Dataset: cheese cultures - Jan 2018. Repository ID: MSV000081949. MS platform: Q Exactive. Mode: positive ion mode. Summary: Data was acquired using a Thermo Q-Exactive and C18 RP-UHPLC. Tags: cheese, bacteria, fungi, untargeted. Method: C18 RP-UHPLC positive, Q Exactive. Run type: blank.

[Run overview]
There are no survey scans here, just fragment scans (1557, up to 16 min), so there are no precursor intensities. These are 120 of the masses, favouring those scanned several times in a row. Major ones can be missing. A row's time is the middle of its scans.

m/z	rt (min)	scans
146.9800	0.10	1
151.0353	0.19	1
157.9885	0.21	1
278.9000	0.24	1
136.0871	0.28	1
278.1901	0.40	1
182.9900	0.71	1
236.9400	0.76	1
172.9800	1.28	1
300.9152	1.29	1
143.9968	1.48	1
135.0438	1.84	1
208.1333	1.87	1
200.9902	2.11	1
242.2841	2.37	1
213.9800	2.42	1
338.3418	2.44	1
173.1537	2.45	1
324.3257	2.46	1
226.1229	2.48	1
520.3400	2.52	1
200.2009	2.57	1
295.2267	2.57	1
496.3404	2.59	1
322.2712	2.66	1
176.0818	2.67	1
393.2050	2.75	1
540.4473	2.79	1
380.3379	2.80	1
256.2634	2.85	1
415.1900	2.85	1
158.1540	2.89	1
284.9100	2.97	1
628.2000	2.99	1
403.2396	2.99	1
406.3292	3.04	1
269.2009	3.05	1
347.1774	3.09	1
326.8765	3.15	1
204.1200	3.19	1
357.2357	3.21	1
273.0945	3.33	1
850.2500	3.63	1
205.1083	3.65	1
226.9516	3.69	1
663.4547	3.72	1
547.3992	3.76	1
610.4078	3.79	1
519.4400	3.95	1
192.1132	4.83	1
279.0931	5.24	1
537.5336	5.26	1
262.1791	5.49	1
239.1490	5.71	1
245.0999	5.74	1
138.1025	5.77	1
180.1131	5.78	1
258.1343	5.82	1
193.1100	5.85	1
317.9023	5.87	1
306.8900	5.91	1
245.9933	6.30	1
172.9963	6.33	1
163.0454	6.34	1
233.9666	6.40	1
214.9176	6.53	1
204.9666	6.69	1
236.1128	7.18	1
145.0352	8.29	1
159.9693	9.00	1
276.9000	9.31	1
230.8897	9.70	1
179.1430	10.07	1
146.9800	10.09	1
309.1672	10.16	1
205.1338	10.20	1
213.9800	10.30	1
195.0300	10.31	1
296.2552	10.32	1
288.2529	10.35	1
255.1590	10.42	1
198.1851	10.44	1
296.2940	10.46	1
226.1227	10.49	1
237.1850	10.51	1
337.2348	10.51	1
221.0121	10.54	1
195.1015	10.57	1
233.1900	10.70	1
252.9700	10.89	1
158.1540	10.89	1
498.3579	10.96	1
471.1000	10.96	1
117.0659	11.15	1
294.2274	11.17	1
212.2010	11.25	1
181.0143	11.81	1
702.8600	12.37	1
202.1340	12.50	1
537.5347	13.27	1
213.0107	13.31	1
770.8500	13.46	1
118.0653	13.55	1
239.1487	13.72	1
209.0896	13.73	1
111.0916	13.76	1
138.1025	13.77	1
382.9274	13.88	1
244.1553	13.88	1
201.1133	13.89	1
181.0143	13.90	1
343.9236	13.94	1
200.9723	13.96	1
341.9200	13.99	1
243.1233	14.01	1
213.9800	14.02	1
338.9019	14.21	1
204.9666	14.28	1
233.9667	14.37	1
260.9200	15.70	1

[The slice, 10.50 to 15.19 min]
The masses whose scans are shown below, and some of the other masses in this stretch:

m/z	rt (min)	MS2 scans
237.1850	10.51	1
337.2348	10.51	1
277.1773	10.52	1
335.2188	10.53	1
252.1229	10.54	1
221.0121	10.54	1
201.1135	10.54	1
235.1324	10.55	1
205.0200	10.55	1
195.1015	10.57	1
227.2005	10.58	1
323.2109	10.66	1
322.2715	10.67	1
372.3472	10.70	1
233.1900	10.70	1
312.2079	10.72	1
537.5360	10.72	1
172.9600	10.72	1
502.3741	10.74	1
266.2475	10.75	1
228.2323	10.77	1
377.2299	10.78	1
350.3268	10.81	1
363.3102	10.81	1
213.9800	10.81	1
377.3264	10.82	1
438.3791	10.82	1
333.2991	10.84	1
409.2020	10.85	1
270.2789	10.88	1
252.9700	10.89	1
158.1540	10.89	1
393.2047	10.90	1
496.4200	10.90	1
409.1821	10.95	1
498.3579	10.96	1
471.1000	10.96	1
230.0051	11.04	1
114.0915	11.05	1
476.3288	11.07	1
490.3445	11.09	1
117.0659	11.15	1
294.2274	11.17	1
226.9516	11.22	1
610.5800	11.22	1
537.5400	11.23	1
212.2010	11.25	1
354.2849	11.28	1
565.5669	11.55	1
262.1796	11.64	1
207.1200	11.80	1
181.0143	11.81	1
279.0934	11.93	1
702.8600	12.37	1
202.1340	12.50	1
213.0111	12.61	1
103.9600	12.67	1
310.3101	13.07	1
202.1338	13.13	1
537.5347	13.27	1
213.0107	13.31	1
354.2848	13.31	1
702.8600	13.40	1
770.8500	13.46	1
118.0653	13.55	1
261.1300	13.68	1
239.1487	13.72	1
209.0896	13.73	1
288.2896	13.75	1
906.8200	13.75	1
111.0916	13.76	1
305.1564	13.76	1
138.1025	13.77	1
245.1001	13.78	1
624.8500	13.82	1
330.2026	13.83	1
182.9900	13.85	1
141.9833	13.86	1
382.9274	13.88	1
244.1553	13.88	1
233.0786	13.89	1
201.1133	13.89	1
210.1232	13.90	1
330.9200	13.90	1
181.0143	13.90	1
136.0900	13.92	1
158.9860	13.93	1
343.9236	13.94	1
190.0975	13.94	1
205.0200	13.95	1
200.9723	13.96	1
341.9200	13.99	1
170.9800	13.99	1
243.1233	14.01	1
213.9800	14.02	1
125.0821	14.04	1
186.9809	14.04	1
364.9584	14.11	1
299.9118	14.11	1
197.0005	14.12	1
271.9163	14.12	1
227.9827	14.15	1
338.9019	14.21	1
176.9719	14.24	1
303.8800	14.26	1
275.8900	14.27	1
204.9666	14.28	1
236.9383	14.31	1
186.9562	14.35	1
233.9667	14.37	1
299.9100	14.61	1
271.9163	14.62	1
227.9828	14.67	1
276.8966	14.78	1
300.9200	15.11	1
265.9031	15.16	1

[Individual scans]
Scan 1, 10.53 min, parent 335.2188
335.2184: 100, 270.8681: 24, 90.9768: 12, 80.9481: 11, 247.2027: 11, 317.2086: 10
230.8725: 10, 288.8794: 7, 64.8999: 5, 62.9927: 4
Best ion formula, uncertain: C18H32NaO4+. A better scan would help confirm this.

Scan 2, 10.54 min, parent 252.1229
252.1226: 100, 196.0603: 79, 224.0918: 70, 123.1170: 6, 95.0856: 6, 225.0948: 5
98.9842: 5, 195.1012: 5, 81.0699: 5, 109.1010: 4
[M+H]+ of C13H17NO4; a weak lead is CCOC(=O)c1cc(C(=O)OCC)c(C)nc1C or something close to it. (p = 0.52). Class: Pyridines and derivatives.
Peaks:
  81.0699: C6H9+
  95.0856: C7H11+
  109.1010: C8H13+
  123.1170: C9H15+
  195.1012: C11H15O3+
  196.0603: C9H10NO4+
  224.0918: C11H14NO4+
  252.1226: precursor
Chance of each structure for C13H17NO4 [M+H]+:
  CCOC(=O)c1cc(C(=O)OCC)c(C)nc1C 0.41
  diethyl 2-ethylpyridine-3,5-dicarboxylate, CCOC(=O)c1cnc(CC)c(C(=O)OCC)c1 0.08
  other 0.51

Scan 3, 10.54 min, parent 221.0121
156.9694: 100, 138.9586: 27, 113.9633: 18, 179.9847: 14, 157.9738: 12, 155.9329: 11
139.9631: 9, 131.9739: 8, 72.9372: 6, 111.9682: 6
Reads as inorganic or metal-containing ion. (p = 0.80)

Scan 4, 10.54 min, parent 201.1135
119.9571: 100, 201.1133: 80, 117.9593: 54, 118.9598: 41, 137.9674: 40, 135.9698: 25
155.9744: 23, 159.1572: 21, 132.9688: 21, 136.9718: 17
Reads as inorganic or metal-containing ion. (p = 0.80)

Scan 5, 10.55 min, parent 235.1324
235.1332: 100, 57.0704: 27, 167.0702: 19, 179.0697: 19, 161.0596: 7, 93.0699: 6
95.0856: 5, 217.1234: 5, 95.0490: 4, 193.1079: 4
Composition C14H19O3+; not identified further. A better scan would help confirm this. (p = 0.96).
Peaks:
  57.0704: C4H9+
  93.0699: C7H9+
  95.0490: C6H7O+
  95.0856: C7H11+
  161.0596: C10H9O2+
  167.0702: C9H11O3+
  179.0697: C10H11O3+
  217.1234: C14H17O2+
  235.1332: precursor

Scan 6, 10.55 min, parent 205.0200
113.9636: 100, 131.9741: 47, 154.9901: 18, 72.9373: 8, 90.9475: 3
Reads as inorganic or metal-containing ion. (p = 0.80)

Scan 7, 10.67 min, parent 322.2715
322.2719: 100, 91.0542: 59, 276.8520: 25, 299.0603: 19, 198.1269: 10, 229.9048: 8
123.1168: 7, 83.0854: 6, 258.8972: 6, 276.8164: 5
No formula scored well. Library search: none.

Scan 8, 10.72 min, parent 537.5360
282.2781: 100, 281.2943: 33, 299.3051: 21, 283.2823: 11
[M+H]+ of C34H68N2O2; a weak lead is N-[2-(hexadecanoylamino)ethyl]hexadecanamide, CCCCCCCCCCCCCCCC(=O)NCCNC(=O)CCCCCCCCCCCCCCC or something close to it. (p = 0.51). Class: Fatty Acyls.
Peaks:
  281.2943: C18H37N2+
  282.2781: C18H36NO+
  299.3051: C18H39N2O+
Chance of each structure for C34H68N2O2 [M+H]+:
  N-[2-(hexadecanoylamino)ethyl]hexadecanamide, CCCCCCCCCCCCCCCC(=O)NCCNC(=O)CCCCCCCCCCCCCCC 0.40
  other 0.60

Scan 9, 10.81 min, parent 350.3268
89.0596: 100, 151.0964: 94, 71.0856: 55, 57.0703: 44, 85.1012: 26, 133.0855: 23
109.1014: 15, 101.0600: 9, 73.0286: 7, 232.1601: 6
[M+NH4]+ of C19H40O4; a weak lead is 2-[2-(2-tridecoxyethoxy)ethoxy]ethanol, CCCCCCCCCCCCCOCCOCCOCCO or something close to it. (p = 0.52). Class: Organooxygen compounds.
Peaks:
  57.0703: C4H9+
  71.0856: C5H11+
  73.0286: C3H5O2+
  85.1012: C6H13+
  101.0600: C5H9O2+
  109.1014: C8H13+
  151.0964: C6H15O4+
Chance of each structure for C19H40O4 [M+NH4]+:
  2-[2-(2-tridecoxyethoxy)ethoxy]ethanol, CCCCCCCCCCCCCOCCOCCOCCO 0.35
  2-[2-[2-(11-methyldodecoxy)ethoxy]ethoxy]ethanol, CC(C)CCCCCCCCCCOCCOCCOCCO 0.07
  other 0.58

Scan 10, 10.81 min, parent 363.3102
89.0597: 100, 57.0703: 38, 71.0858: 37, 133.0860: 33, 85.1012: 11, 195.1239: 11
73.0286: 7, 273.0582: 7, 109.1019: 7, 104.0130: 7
[M+H]+ of C20H42O5; a weak lead is 3,6,9,12-Tetraoxatetracosan-1-ol, CCCCCCCCCCCCOCCOCCOCCOCCO or something close to it. (p = 0.54). Class: Organooxygen compounds.
Peaks:
  57.0703: C4H9+
  71.0858: C5H11+
  73.0286: C3H5O2+
  85.1012: C6H13+
  109.1019: C8H13+

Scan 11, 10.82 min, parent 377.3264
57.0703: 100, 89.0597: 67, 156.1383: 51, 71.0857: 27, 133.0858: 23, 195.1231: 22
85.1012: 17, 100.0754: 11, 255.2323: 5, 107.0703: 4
[M+H]+ of C21H44O5; a weak lead is 2-[2-[2-(2-tridecoxyethoxy)ethoxy]ethoxy]ethanol, CCCCCCCCCCCCCOCCOCCOCCOCCO or something close to it. (p = 0.52). Class: Organooxygen compounds.
Peaks:
  57.0703: C4H9+
  71.0857: C5H11+
  85.1012: C6H13+
  107.0703: C4H11O3+
  195.1231: C8H19O5+
Chance of each structure for C21H44O5 [M+H]+:
  2-[2-[2-(2-tridecoxyethoxy)ethoxy]ethoxy]ethanol, CCCCCCCCCCCCCOCCOCCOCCOCCO 0.34
  other 0.66

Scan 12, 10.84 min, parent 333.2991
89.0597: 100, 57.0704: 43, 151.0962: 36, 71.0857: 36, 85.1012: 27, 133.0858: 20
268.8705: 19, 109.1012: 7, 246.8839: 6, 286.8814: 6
Elutes with scan 9, and together they fit one molecule, C19H40O4, as [M+NH4]+ there and [M+H]+ here. [M+H]+ of C19H40O4; a weak lead is 2-[2-(2-tridecoxyethoxy)ethoxy]ethanol, CCCCCCCCCCCCCOCCOCCOCCO or something close to it. (p = 0.52). Class: Organooxygen compounds.
Peaks:
  57.0704: C4H9+
  71.0857: C5H11+
  85.1012: C6H13+
  109.1012: C8H13+
  151.0962: C6H15O4+
Chance of each structure for C19H40O4 [M+H]+:
  2-[2-(2-tridecoxyethoxy)ethoxy]ethanol, CCCCCCCCCCCCCOCCOCCOCCO 0.48
  2-[2-[2-(11-methyldodecoxy)ethoxy]ethoxy]ethanol, CC(C)CCCCCCCCCCOCCOCCOCCO 0.04
  other 0.48

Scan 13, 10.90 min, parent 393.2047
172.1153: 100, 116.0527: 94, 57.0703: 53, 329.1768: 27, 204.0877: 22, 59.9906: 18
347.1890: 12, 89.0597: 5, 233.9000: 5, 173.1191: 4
C18H37N2OS3+; most likely C18H36N2OS3 as [M+H]+. No structure assigned. (p = 0.87).
Peaks:
  57.0703: C4H9+
  59.9906: CH2NS+
  116.0527: C5H10NS+
  172.1153: C9H18NS+
  204.0877: C9H18NS2+
Chance of each structure for C18H36N2OS3 [M+H]+:
  CCCCN(CCCC)C(=O)SSC(=S)N(CCCC)CCCC (in silico) 0.16
  CCCCN(CCCC)C(=S)S(=O)C(=S)N(CCCC)CCCC (in silico) 0.03
  other 0.81

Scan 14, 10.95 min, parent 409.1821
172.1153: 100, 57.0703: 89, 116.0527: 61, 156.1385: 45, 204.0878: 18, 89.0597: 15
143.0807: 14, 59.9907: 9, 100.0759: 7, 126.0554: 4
No formula scored well. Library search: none.

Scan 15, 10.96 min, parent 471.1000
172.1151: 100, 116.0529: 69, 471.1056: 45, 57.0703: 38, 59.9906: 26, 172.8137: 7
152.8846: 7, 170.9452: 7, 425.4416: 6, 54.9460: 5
Likely aluminium adduct ion: AlC17H25O12Na+. (p = 0.61)

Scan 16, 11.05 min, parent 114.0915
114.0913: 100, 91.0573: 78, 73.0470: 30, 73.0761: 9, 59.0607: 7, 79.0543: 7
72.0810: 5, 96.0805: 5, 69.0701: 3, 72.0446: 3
Best ion formula, uncertain: C6H12NO+.

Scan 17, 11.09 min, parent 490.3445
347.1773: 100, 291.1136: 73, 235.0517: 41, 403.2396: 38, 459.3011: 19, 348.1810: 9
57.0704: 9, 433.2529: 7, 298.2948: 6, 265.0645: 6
Neutral losses: CH5N to 459.3011. Candidate ion formulas, none certain: C29H49NO3P+, score 0.15. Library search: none.

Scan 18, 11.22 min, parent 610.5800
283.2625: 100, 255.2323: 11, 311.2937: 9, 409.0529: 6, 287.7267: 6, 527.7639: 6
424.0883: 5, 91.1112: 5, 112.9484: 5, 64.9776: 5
Best ion formula, uncertain: C38H76NO4+. (p = 0.82).
Peaks:
  255.2323: C16H31O2+
  283.2625: C18H35O2+
  311.2937: C20H39O2+
Chance of each structure for C38H76NO4 [M]+:
  bis(2-hexadecanoyloxyethyl)-dimethylazanium, CCCCCCCCCCCCCCCC(=O)OCC[N+](C)(C)CCOC(=O)CCCCCCCCCCCCCCC 0.36
  other 0.64

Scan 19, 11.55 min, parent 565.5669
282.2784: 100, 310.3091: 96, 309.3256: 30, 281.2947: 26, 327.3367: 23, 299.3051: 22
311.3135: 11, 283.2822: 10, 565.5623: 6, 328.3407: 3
[M+H]+ of C36H72N2O2; a weak lead is N-[2-(hexadecanoylamino)ethyl]octadecanamide, CCCCCCCCCCCCCCCCCC(=O)NCCNC(=O)CCCCCCCCCCCCCCC or something close to it. (p = 0.52). Class: Fatty Acyls.
Peaks:
  281.2947: C18H37N2+
  282.2784: C18H36NO+
  299.3051: C18H39N2O+
  309.3256: C20H41N2+
  310.3091: C20H40NO+
  327.3367: C20H43N2O+
  565.5623: precursor
Chance of each structure for C36H72N2O2 [M+H]+:
  N-[2-(hexadecanoylamino)ethyl]octadecanamide, CCCCCCCCCCCCCCCCCC(=O)NCCNC(=O)CCCCCCCCCCCCCCC 0.43
  other 0.57

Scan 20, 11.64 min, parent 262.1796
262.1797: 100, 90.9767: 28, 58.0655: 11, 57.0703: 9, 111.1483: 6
Best ion formula, uncertain: C16H24NO2+. A better scan would help confirm this.

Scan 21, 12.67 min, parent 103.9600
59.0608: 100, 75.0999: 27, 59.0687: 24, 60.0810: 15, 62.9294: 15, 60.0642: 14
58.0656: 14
No formula scored well. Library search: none.

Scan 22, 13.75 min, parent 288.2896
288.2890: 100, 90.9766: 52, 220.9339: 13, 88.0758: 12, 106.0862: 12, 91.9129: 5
Best ion formula, uncertain: C17H38NO2+.

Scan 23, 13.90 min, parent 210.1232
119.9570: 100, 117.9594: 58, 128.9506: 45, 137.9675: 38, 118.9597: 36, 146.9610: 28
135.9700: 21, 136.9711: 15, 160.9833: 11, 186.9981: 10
No formula scored well. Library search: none.

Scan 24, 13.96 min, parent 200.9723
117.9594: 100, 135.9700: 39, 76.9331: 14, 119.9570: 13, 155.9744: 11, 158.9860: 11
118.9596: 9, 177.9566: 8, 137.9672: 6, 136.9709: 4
Reads as inorganic or metal-containing ion. (p = 0.80)

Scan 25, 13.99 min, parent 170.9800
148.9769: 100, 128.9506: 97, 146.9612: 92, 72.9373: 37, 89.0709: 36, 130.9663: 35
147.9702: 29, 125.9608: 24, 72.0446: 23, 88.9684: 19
Reads as inorganic or metal-containing ion. (p = 0.80)

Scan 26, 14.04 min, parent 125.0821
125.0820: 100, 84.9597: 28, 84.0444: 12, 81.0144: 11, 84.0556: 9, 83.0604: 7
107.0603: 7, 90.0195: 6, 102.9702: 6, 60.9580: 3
Best ion formula, uncertain: C5H9N4+.

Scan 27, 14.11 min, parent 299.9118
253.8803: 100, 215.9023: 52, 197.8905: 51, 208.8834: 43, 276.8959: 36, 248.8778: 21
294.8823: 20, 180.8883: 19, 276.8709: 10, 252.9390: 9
Reads as inorganic or metal-containing ion. (p = 0.80)

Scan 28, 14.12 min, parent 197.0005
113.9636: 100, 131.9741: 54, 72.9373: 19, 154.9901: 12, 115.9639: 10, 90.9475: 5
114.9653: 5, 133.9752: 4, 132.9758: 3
Reads as inorganic or metal-containing ion. (p = 0.80)

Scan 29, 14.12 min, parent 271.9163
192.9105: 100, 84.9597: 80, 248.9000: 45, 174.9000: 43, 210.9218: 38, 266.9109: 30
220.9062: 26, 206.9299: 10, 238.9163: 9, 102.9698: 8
Reads as inorganic or metal-containing ion. (p = 0.80)

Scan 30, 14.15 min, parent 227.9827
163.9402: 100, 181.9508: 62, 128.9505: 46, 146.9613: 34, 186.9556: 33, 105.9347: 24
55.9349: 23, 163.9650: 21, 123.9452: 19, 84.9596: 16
Reads as inorganic or metal-containing ion. (p = 0.80)

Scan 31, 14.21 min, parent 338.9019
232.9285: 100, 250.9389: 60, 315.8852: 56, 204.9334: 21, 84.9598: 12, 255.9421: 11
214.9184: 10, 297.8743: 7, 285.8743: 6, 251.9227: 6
Reads as inorganic or metal-containing ion. (p = 0.80)

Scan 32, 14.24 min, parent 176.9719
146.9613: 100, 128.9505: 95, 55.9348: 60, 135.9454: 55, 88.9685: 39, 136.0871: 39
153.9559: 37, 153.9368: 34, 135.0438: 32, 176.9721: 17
Reads as inorganic or metal-containing ion. (p = 0.80)

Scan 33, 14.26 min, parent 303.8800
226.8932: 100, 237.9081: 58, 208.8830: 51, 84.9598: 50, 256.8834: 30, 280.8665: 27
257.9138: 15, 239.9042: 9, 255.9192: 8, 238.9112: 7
Reads as inorganic or metal-containing ion. (p = 0.80)

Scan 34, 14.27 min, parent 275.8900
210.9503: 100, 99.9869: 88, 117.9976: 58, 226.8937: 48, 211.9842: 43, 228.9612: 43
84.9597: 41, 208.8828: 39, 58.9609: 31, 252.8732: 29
Reads as inorganic or metal-containing ion. (p = 0.80)

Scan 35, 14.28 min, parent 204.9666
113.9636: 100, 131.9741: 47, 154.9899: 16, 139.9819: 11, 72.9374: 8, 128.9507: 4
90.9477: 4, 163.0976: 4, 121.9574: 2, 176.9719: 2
Reads as inorganic or metal-containing ion. (p = 0.80)

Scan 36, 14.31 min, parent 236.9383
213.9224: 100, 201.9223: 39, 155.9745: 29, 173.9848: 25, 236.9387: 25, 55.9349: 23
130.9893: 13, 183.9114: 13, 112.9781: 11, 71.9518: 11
Reads as inorganic or metal-containing ion. (p = 0.80)

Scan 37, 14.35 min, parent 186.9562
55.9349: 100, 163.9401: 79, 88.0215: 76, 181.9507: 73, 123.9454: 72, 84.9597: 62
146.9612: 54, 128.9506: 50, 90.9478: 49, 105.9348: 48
Reads as inorganic or metal-containing ion. (p = 0.80)

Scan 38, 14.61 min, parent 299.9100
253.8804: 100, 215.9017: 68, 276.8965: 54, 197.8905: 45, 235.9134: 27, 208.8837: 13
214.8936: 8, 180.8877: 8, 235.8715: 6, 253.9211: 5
Reads as inorganic or metal-containing ion. (p = 0.80)

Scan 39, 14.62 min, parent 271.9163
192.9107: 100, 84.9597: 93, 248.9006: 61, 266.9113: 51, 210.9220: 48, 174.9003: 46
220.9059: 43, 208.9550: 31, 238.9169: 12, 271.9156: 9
Reads as inorganic or metal-containing ion. (p = 0.80)

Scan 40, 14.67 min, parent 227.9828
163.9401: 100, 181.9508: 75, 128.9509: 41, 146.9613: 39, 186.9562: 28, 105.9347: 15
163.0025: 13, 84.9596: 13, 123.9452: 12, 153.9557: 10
Reads as inorganic or metal-containing ion. (p = 0.80)

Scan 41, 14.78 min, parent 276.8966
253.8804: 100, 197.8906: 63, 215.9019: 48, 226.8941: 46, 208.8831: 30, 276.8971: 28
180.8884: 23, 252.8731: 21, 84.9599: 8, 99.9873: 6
Reads as inorganic or metal-containing ion. (p = 0.80)

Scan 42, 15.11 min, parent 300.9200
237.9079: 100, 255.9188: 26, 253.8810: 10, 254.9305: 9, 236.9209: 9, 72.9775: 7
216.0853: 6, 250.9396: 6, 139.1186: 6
Reads as inorganic or metal-containing ion. (p = 0.80)

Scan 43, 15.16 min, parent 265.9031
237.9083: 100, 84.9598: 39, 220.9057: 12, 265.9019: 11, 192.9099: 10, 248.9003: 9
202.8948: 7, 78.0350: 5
Reads as inorganic or metal-containing ion. (p = 0.80)

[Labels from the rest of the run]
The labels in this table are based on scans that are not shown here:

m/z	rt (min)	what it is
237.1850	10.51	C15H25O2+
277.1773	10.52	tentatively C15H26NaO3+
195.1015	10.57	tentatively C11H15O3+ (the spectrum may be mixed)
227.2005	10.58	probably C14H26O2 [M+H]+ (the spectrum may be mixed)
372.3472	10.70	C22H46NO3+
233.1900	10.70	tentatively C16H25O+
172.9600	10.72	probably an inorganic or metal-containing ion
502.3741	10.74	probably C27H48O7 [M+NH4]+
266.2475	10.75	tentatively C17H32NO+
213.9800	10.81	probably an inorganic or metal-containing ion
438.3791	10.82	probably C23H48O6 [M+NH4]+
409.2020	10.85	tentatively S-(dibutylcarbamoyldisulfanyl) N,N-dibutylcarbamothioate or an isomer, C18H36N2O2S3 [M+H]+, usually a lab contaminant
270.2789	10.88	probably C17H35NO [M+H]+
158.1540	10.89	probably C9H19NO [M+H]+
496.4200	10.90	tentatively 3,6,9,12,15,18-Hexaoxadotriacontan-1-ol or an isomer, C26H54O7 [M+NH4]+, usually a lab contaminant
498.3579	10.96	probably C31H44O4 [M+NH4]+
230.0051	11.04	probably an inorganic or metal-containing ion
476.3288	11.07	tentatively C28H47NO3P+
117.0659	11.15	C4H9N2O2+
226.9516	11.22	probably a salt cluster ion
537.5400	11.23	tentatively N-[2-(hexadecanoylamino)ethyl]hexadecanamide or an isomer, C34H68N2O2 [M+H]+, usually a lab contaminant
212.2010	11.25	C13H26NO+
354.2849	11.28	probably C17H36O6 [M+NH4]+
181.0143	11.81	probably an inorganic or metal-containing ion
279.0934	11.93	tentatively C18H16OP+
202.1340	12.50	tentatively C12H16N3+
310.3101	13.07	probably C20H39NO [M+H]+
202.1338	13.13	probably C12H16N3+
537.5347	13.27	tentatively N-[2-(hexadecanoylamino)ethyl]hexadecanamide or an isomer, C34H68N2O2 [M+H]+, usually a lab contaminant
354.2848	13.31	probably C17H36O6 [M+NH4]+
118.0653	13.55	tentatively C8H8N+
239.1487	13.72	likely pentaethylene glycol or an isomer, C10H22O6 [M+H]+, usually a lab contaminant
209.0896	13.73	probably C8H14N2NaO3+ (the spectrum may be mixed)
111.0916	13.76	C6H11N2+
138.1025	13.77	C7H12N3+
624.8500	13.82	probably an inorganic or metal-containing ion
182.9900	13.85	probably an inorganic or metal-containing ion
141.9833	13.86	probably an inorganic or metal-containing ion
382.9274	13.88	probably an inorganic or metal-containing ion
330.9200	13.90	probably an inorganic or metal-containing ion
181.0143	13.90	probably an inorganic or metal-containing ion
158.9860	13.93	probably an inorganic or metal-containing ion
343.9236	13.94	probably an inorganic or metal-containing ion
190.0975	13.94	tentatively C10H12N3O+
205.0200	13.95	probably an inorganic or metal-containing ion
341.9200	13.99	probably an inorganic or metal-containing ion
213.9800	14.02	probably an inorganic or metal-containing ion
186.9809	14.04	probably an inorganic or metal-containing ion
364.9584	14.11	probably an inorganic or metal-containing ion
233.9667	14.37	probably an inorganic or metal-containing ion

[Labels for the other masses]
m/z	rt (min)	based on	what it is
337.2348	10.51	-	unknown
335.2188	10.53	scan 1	tentatively C18H32NaO4+
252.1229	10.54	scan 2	tentatively CCOC(=O)c1cc(C(=O)OCC)c(C)nc1C or an isomer, C13H17NO4 [M+H]+
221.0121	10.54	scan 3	probably an inorganic or metal-containing ion
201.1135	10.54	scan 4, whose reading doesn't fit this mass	unknown
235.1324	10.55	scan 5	probably C14H19O3+
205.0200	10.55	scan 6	probably an inorganic or metal-containing ion
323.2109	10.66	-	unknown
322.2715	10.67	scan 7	unknown
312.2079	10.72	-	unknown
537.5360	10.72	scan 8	tentatively N-[2-(hexadecanoylamino)ethyl]hexadecanamide or an isomer, C34H68N2O2 [M+H]+, usually a lab contaminant
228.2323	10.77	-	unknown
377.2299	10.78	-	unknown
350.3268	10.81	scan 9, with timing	probably [M+NH4]+ of the molecule that gives 333.2991 (tentatively 2-[2-(2-tridecoxyethoxy)ethoxy]ethanol or an isomer), usually a lab contaminant
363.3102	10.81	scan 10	tentatively 3,6,9,12-Tetraoxatetracosan-1-ol or an isomer, C20H42O5 [M+H]+, usually a lab contaminant
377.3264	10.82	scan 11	tentatively 2-[2-[2-(2-tridecoxyethoxy)ethoxy]ethoxy]ethanol or an isomer, C21H44O5 [M+H]+, usually a lab contaminant
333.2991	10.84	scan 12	tentatively 2-[2-(2-tridecoxyethoxy)ethoxy]ethanol or an isomer, C19H40O4 [M+H]+, usually a lab contaminant
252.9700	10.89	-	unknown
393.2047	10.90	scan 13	probably C18H36N2OS3 [M+H]+
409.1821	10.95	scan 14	unknown
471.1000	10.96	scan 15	probably an aluminium adduct ion
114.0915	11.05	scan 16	tentatively C6H12NO+
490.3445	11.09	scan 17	unknown
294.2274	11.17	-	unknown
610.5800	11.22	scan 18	tentatively C38H76NO4+
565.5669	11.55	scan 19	tentatively N-[2-(hexadecanoylamino)ethyl]octadecanamide or an isomer, C36H72N2O2 [M+H]+, usually a lab contaminant
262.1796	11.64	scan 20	tentatively C16H24NO2+
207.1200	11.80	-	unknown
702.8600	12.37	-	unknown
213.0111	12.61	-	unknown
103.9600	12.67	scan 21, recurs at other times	unknown (perhaps background, or a peak's tail)
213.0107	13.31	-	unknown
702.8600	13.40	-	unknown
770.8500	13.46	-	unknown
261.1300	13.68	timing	probably [M+Na]+ of the molecule that gives 239.1487 (likely pentaethylene glycol or an isomer), usually a lab contaminant
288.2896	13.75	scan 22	tentatively C17H38NO2+
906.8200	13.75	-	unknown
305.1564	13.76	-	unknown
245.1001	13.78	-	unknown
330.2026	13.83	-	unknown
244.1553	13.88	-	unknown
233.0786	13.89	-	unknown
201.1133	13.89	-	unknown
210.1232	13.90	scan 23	unknown
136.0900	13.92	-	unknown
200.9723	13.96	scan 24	probably an inorganic or metal-containing ion
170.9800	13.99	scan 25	probably an inorganic or metal-containing ion
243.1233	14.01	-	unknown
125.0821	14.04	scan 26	tentatively C5H9N4+
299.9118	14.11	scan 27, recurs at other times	probably an inorganic or metal-containing ion (perhaps background, or a peak's tail)
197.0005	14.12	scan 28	probably an inorganic or metal-containing ion
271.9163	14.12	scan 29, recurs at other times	probably an inorganic or metal-containing ion (perhaps background, or a peak's tail)
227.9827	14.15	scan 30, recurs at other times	probably an inorganic or metal-containing ion (perhaps background, or a peak's tail)
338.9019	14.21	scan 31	probably an inorganic or metal-containing ion
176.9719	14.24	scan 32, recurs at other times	probably an inorganic or metal-containing ion (perhaps background, or a peak's tail)
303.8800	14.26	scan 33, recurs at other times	probably an inorganic or metal-containing ion (perhaps background, or a peak's tail)
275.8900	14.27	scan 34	probably an inorganic or metal-containing ion
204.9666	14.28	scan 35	probably an inorganic or metal-containing ion
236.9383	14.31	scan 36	probably an inorganic or metal-containing ion
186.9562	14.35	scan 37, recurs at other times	probably an inorganic or metal-containing ion (perhaps background, or a peak's tail)
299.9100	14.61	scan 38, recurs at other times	probably an inorganic or metal-containing ion (perhaps background, or a peak's tail)
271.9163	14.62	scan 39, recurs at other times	probably an inorganic or metal-containing ion (perhaps background, or a peak's tail)
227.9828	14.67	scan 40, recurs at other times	probably an inorganic or metal-containing ion (perhaps background, or a peak's tail)
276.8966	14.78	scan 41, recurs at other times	probably an inorganic or metal-containing ion (perhaps background, or a peak's tail)
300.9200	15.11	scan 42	probably an inorganic or metal-containing ion
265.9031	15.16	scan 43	probably an inorganic or metal-containing ion

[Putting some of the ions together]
- At 10.84 min, 2 masses probably come from one molecule, tentatively 2-[2-(2-tridecoxyethoxy)ethoxy]ethanol or an isomer (C19H40O4), usually a lab contaminant: 333.2991 [M+H]+ and 350.3268 [M+NH4]+.
- At 13.72 min, 2 masses probably come from one molecule, likely pentaethylene glycol or an isomer (C10H22O6), usually a lab contaminant: 239.1487 [M+H]+ and 261.1300 [M+Na]+.